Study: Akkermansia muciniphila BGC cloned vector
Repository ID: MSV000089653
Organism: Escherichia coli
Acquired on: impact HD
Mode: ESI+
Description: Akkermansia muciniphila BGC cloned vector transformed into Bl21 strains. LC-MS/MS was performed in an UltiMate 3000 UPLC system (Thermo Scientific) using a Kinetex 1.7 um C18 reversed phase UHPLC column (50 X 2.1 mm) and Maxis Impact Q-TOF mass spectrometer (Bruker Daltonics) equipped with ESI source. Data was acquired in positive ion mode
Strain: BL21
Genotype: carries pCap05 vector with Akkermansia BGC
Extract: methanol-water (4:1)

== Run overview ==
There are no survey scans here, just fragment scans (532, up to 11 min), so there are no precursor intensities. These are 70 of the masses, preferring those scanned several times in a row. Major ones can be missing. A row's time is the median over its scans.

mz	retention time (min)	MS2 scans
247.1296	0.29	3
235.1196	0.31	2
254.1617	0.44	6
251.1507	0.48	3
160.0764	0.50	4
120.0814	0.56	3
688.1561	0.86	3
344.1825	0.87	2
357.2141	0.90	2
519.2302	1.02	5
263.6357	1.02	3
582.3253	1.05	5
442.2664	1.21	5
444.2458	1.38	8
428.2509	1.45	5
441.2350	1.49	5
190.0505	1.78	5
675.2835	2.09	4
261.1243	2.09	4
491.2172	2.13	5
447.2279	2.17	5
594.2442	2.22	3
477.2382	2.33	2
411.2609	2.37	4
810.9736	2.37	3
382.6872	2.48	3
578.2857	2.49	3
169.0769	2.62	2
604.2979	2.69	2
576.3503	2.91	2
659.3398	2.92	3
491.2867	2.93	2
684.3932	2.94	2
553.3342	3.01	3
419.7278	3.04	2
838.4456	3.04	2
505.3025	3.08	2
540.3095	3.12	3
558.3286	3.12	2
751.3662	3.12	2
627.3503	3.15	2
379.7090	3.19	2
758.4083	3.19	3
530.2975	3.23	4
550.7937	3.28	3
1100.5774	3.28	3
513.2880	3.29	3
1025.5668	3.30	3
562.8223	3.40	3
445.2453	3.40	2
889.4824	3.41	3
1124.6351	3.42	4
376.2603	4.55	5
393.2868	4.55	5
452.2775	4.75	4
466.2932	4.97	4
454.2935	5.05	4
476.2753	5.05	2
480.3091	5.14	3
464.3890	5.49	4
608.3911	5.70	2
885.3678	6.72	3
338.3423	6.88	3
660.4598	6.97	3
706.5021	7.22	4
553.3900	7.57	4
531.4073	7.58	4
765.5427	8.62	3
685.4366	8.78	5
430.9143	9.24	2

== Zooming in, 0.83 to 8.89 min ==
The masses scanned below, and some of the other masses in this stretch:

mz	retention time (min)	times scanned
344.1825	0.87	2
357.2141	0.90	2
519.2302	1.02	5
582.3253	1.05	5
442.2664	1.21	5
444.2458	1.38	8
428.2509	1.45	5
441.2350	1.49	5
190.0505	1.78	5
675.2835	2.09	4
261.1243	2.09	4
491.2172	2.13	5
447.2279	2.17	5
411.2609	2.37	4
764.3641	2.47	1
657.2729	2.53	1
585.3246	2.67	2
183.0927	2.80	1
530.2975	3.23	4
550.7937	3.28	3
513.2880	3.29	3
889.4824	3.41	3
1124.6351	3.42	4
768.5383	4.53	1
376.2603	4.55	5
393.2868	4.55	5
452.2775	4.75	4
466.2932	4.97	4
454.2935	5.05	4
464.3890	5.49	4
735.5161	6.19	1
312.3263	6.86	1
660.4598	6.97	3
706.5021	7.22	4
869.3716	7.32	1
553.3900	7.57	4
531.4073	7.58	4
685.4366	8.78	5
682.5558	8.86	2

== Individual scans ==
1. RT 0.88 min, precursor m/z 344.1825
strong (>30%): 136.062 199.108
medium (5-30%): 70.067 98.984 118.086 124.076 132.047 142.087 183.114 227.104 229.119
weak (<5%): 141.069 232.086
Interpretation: Composition C15H26N3O6+; not identified further. A better scan would help confirm this.

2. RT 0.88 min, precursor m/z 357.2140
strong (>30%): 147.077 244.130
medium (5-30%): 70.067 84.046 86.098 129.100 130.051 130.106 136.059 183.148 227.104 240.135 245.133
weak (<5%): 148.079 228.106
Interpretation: Tentatively Ile-Pro-Gln, CCC(C)C(N)C(=O)N1CCCC1C(=O)NC(CCC(N)=O)C(=O)O or a related isomer (C16H28N4O5, [M+H]+).
Annotated peaks:
- 244.130 C10H18N3O4+ (loss of C6H11NO)
- 240.135 C11H18N3O3+ (loss of C5H11NO2)
- 227.104 C10H15N2O4+ (loss of C6H14N2O)
- 147.077 C5H11N2O3+
- 130.051 C5H8NO3+
- 86.098 C5H12N+
- 84.046 C4H6NO+
Possible structures for C16H28N4O5 [M+H]+ (probability):
- Ile-Pro-Gln, CCC(C)C(N)C(=O)N1CCCC1C(=O)NC(CCC(N)=O)C(=O)O, p=0.38
- Leu-Pro-Gln, CC(C)CC(N)C(=O)N1CCCC1C(=O)NC(CCC(N)=O)C(=O)O, p=0.20
- not listed, p=0.42

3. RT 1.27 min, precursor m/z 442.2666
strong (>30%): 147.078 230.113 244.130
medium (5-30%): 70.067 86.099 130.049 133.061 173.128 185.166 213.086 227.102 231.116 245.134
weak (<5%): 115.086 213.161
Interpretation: Ion C20H36N5O6+, likely [M+H]+ of C20H35N5O6; structure open.
Annotated peaks:
- 244.130 C10H18N3O4+ (loss of C10H18N2O2)
- 213.086 C7H11N5O3+•
- 185.166 C10H21N2O+
- 147.078 C5H11N2O3+
- 133.061 C4H9N2O3+
Possible structures for C20H35N5O6 [M+H]+ (probability):
- CCC(C)C(N)C(=O)NC(C(=O)N1CCCC1C(=O)NC(CC(N)=O)C(=O)O)C(C)C (in silico), p=0.08
- CC(C)CC(N)C(=O)NC(C(=O)N1CCCC1C(=O)NC(CC(N)=O)C(=O)O)C(C)C (in silico), p=0.04
- not listed, p=0.88

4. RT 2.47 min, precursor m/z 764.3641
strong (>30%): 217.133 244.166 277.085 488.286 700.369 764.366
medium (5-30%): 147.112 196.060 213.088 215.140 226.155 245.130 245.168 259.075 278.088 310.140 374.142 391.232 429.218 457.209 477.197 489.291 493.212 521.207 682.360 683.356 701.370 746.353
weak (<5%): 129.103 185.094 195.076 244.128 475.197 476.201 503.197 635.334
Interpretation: Ion C35H54N7O10S+, likely [M+H]+ of C35H53N7O10S; structure open. Class: Polypeptides.
Annotated peaks:
- 764.366 C35H54N7O10S+ (precursor)
- 700.369 C34H50N7O9+ (loss of CH4OS)
- 476.201 C18H30N5O10+
- 245.130 C14H17N2O2+
- 244.166 C11H22N3O3+
- 226.155 C9H18N6O+•
- 215.140 C10H19N2O3+
- 213.088 C9H13N2O4+
- 196.060 C7H8N4O3+•
- 185.094 C8H13N2O3+
- 129.103 C6H13N2O+
Possible structures for C35H53N7O10S [M+H]+ (probability):
- CS(=O)CCC(NC(=O)C(N)CCC(=O)O)C(=O)N1CCCC1C(=O)NC(Cc1ccccc1)C(=O)N1CCCC1C(=O)NC(CCCCN)C(=O)O (in silico), p=0.23
- not listed, p=0.77

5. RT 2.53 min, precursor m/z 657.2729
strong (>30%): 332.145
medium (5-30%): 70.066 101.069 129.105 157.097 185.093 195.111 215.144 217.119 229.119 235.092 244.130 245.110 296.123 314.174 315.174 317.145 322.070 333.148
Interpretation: Composition C27H41N6O13+; not identified further. A better scan would help confirm this.
Annotated peaks:
- 317.145 C11H25O10+
- 245.110 C5H17N4O7+
- 244.130 C10H18N3O4+
- 229.119 C10H17N2O4+
- 217.119 C9H17N2O4+
- 215.144 C15H19O+
- 185.093 C8H13N2O3+
- 70.066 C4H8N+

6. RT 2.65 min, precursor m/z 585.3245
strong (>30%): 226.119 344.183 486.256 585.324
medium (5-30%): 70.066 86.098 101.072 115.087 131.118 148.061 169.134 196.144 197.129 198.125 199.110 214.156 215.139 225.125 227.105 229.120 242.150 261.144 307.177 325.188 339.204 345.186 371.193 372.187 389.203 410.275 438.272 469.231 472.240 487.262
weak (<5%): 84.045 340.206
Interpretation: Tentatively CC(C)CC(NC(=O)C(CCC(N)=O)NC(=O)C1CCCN1C(=O)C(N)C(C)C)C(=O)NC(CCC(=O)O)C(=O)O or a related isomer (C26H44N6O9, [M+H]+). Class: Polypeptides.
Annotated peaks:
- 585.324 C26H45N6O9+ (precursor)
- 486.256 C21H36N5O8+ (loss of C5H9NO)
- 472.240 C20H34N5O8+ (loss of C6H11NO)
- 469.231 C21H33N4O8+ (loss of C5H12N2O)
- 389.203 C11H29N6O9+ (loss of C15H16)
- 371.193 C16H27N4O6+
- 344.183 C15H26N3O6+
- 226.119 C10H16N3O3+
- 225.125 C11H17N2O3+
- 215.139 C10H19N2O3+
- 214.156 C10H20N3O2+
- 199.110 C9H15N2O3+
- 198.125 C9H16N3O2+
- 197.129 C10H17N2O2+
- 169.134 C9H17N2O+
- 148.061 C5H10NO4+
- 131.118 C6H15N2O+
- 115.087 C5H11N2O+
- 101.072 C4H9N2O+
- 84.045 C4H6NO+
- 70.066 C4H8N+
Possible structures for C26H44N6O9 [M+H]+ (probability):
- CC(C)CC(NC(=O)C(CCC(N)=O)NC(=O)C1CCCN1C(=O)C(N)C(C)C)C(=O)NC(CCC(=O)O)C(=O)O, p=0.13
- not listed, p=0.87

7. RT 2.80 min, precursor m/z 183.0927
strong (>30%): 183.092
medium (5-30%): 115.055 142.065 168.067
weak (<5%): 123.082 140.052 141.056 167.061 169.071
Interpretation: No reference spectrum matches. No confident formula. By mass alone: 142.065 C10H8N+, 115.055 C9H7+.

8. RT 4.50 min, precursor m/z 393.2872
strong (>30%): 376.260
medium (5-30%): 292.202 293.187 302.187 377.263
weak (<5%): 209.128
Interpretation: [M+NH4]+ of C21H33N3O3; best candidate, uncertain: CC(C)(C)C(=O)Nc1cc(NC(=O)C(C)(C)C)cc(NC(=O)C(C)(C)C)c1. Class: Benzene and substituted derivatives.
Annotated peaks:
- 376.260 C21H34N3O3+ (loss of NH3)
- 293.187 C16H25N2O3+ (loss of C5H12N2)
- 292.202 C16H26N3O2+ (loss of C5H11NO)
Possible structures for C21H33N3O3 [M+NH4]+ (probability):
- CC(C)(C)C(=O)Nc1cc(NC(=O)C(C)(C)C)cc(NC(=O)C(C)(C)C)c1, p=0.67
- N-[3,5-bis(2-methylbutanoylamino)phenyl]-2-methylbutanamide, CCC(C)C(=O)Nc1cc(NC(=O)C(C)CC)cc(NC(=O)C(C)CC)c1, p=0.05
- not listed, p=0.28

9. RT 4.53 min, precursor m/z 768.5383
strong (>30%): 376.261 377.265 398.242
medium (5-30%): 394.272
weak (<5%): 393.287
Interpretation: Elutes with scan 8, and together they fit one molecule, C21H33N3O3, as [M+NH4]+ there and [2M+NH4]+ here. [2M+NH4]+ of C21H33N3O3; best candidate, uncertain: CC(C)(C)C(=O)Nc1cc(NC(=O)C(C)(C)C)cc(NC(=O)C(C)(C)C)c1. Another ion of the same compound would help confirm this.
Annotated peaks:
- 398.242 C18H32N5O5+
- 376.261 C21H34N3O3+

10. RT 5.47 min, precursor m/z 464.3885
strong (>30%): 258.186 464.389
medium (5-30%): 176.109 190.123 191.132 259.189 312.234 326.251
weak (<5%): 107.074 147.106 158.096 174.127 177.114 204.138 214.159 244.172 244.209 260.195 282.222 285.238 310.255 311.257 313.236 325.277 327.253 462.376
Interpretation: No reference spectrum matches. Candidate ion formulas, none certain: C32H50NO+, score 0.48.

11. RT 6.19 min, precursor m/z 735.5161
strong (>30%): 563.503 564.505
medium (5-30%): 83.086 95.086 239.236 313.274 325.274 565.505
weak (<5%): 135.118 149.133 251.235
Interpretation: Best ion formula, uncertain: C39H76O10P+. A better scan would help confirm this.

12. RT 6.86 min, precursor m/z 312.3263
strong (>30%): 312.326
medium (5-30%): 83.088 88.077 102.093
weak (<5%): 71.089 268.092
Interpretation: Ion C20H42NO+, likely [M+H]+ of C20H41NO; structure open.
Annotated peaks:
- 312.326 C20H42NO+ (precursor)
- 102.093 C5H12NO+
- 88.077 C4H10NO+

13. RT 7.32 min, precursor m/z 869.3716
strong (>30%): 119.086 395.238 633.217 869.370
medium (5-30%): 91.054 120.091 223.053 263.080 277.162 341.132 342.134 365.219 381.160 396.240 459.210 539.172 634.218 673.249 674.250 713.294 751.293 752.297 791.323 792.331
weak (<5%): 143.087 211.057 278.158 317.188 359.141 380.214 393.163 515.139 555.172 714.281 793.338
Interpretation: Ion C53H59O7P2+, likely [M+H]+ of C53H58O7P2; structure open.
Annotated peaks:
- 869.370 C53H59O7P2+ (precursor)
- 673.249 C38H43O7P2+ (loss of C15H16)
- 515.139 C26H29O7P2+
- 393.163 C24H26O3P+
- 381.160 C16H31O6P2+
- 341.132 C20H22O3P+
- 277.162 C20H21O+
- 223.053 C11H12O3P+
- 119.086 C9H11+
- 91.054 C7H7+
Possible structures for C53H58O7P2 [M+H]+ (probability):
- CC(C)(c1ccccc1)c1ccc(OP2OCC3(CO2)COP(=O)(Oc2ccc(C(C)(C)c4ccccc4)cc2C(C)(C)c2ccccc2)OC3)c(C(C)(C)c2ccccc2)c1 (in silico), p=0.15
- not listed, p=0.85

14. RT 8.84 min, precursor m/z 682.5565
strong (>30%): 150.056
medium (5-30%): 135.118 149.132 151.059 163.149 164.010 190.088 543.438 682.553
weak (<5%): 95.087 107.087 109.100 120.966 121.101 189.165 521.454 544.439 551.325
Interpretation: [M+H]+ of C47H71NO2; best candidate, uncertain: CC(C)=CCCC(C)=CCCC(C)=CCCC(C)=CCCC(C)=CCCC(C)=CCCC(C)=CCCC(C)=CCc1cc(C(=O)O)ccc1N. Class: Prenol lipids. A better scan would help confirm this.
Annotated peaks:
- 682.553 C47H72NO2+ (precursor)
- 190.088 C11H12NO2+
- 189.165 C14H21+
- 163.149 C12H19+
- 150.056 C8H8NO2+
- 135.118 C10H15+
- 95.087 C7H11+
Possible structures for C47H71NO2 [M+H]+ (probability):
- CC(C)=CCCC(C)=CCCC(C)=CCCC(C)=CCCC(C)=CCCC(C)=CCCC(C)=CCCC(C)=CCc1cc(C(=O)O)ccc1N, p=0.62
- not listed, p=0.38

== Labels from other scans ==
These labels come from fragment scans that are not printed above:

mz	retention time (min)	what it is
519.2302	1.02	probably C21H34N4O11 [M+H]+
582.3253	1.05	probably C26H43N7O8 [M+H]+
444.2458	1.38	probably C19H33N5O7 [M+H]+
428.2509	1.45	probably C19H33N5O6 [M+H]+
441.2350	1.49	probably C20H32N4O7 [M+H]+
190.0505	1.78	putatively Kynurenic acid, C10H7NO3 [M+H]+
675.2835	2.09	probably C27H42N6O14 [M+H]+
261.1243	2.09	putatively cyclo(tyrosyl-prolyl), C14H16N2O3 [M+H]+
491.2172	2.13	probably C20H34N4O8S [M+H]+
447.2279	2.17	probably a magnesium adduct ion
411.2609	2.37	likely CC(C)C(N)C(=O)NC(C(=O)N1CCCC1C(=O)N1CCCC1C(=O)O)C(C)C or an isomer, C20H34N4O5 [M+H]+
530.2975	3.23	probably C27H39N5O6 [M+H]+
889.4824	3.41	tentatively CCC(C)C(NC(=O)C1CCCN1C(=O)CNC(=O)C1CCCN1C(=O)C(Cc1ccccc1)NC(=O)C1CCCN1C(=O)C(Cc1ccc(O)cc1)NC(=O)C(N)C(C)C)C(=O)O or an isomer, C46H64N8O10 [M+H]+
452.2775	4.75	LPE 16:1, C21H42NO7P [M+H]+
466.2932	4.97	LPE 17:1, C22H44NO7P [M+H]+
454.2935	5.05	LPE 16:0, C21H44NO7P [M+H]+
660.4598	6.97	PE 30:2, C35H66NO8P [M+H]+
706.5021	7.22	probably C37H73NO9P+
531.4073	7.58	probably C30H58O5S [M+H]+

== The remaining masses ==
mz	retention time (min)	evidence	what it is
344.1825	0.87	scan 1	probably C15H26N3O6+
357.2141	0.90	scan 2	tentatively Ile-Pro-Gln or an isomer, C16H28N4O5 [M+H]+
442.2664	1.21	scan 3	probably C20H35N5O6 [M+H]+
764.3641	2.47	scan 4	probably C35H53N7O10S [M+H]+
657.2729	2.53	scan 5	probably C27H41N6O13+
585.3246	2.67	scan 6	tentatively CC(C)CC(NC(=O)C(CCC(N)=O)NC(=O)C1CCCN1C(=O)C(N)C(C)C)C(=O)NC(CCC(=O)O)C(=O)O or an isomer, C26H44N6O9 [M+H]+
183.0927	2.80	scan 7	unassigned
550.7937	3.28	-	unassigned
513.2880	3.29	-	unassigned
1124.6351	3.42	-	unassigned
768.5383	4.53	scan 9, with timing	probably [2M+NH4]+ of the molecule that gives 393.2868 (C21H33N3O3), usually a lab contaminant
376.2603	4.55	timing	probably [M+H]+ of the molecule that gives 393.2868 (C21H33N3O3), usually a lab contaminant
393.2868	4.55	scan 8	tentatively CC(C)(C)C(=O)Nc1cc(NC(=O)C(C)(C)C)cc(NC(=O)C(C)(C)C)c1, C21H33N3O3 [M+NH4]+, usually a lab contaminant
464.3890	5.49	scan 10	unassigned
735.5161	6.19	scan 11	tentatively C39H76O10P+
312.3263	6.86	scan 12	probably C20H41NO [M+H]+
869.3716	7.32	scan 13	probably C53H58O7P2 [M+H]+
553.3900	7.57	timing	probably [M+Na]+ of the molecule that gives 531.4073 (C30H58O5S)
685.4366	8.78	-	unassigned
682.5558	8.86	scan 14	tentatively CC(C)=CCCC(C)=CCCC(C)=CCCC(C)=CCCC(C)=CCCC(C)=CCCC(C)=CCCC(C)=CCc1cc(C(=O)O)ccc1N, C47H71NO2 [M+H]+

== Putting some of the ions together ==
- At 4.55 min, 3 masses probably come from one molecule, tentatively CC(C)(C)C(=O)Nc1cc(NC(=O)C(C)(C)C)cc(NC(=O)C(C)(C)C)c1 (C21H33N3O3), usually a lab contaminant: 393.2868 [M+NH4]+, 376.2603 [M+H]+ and 768.5383 [2M+NH4]+.
- At 7.58 min, 2 masses probably come from one molecule, C30H58O5S: 531.4073 [M+H]+ and 553.3900 [M+Na]+.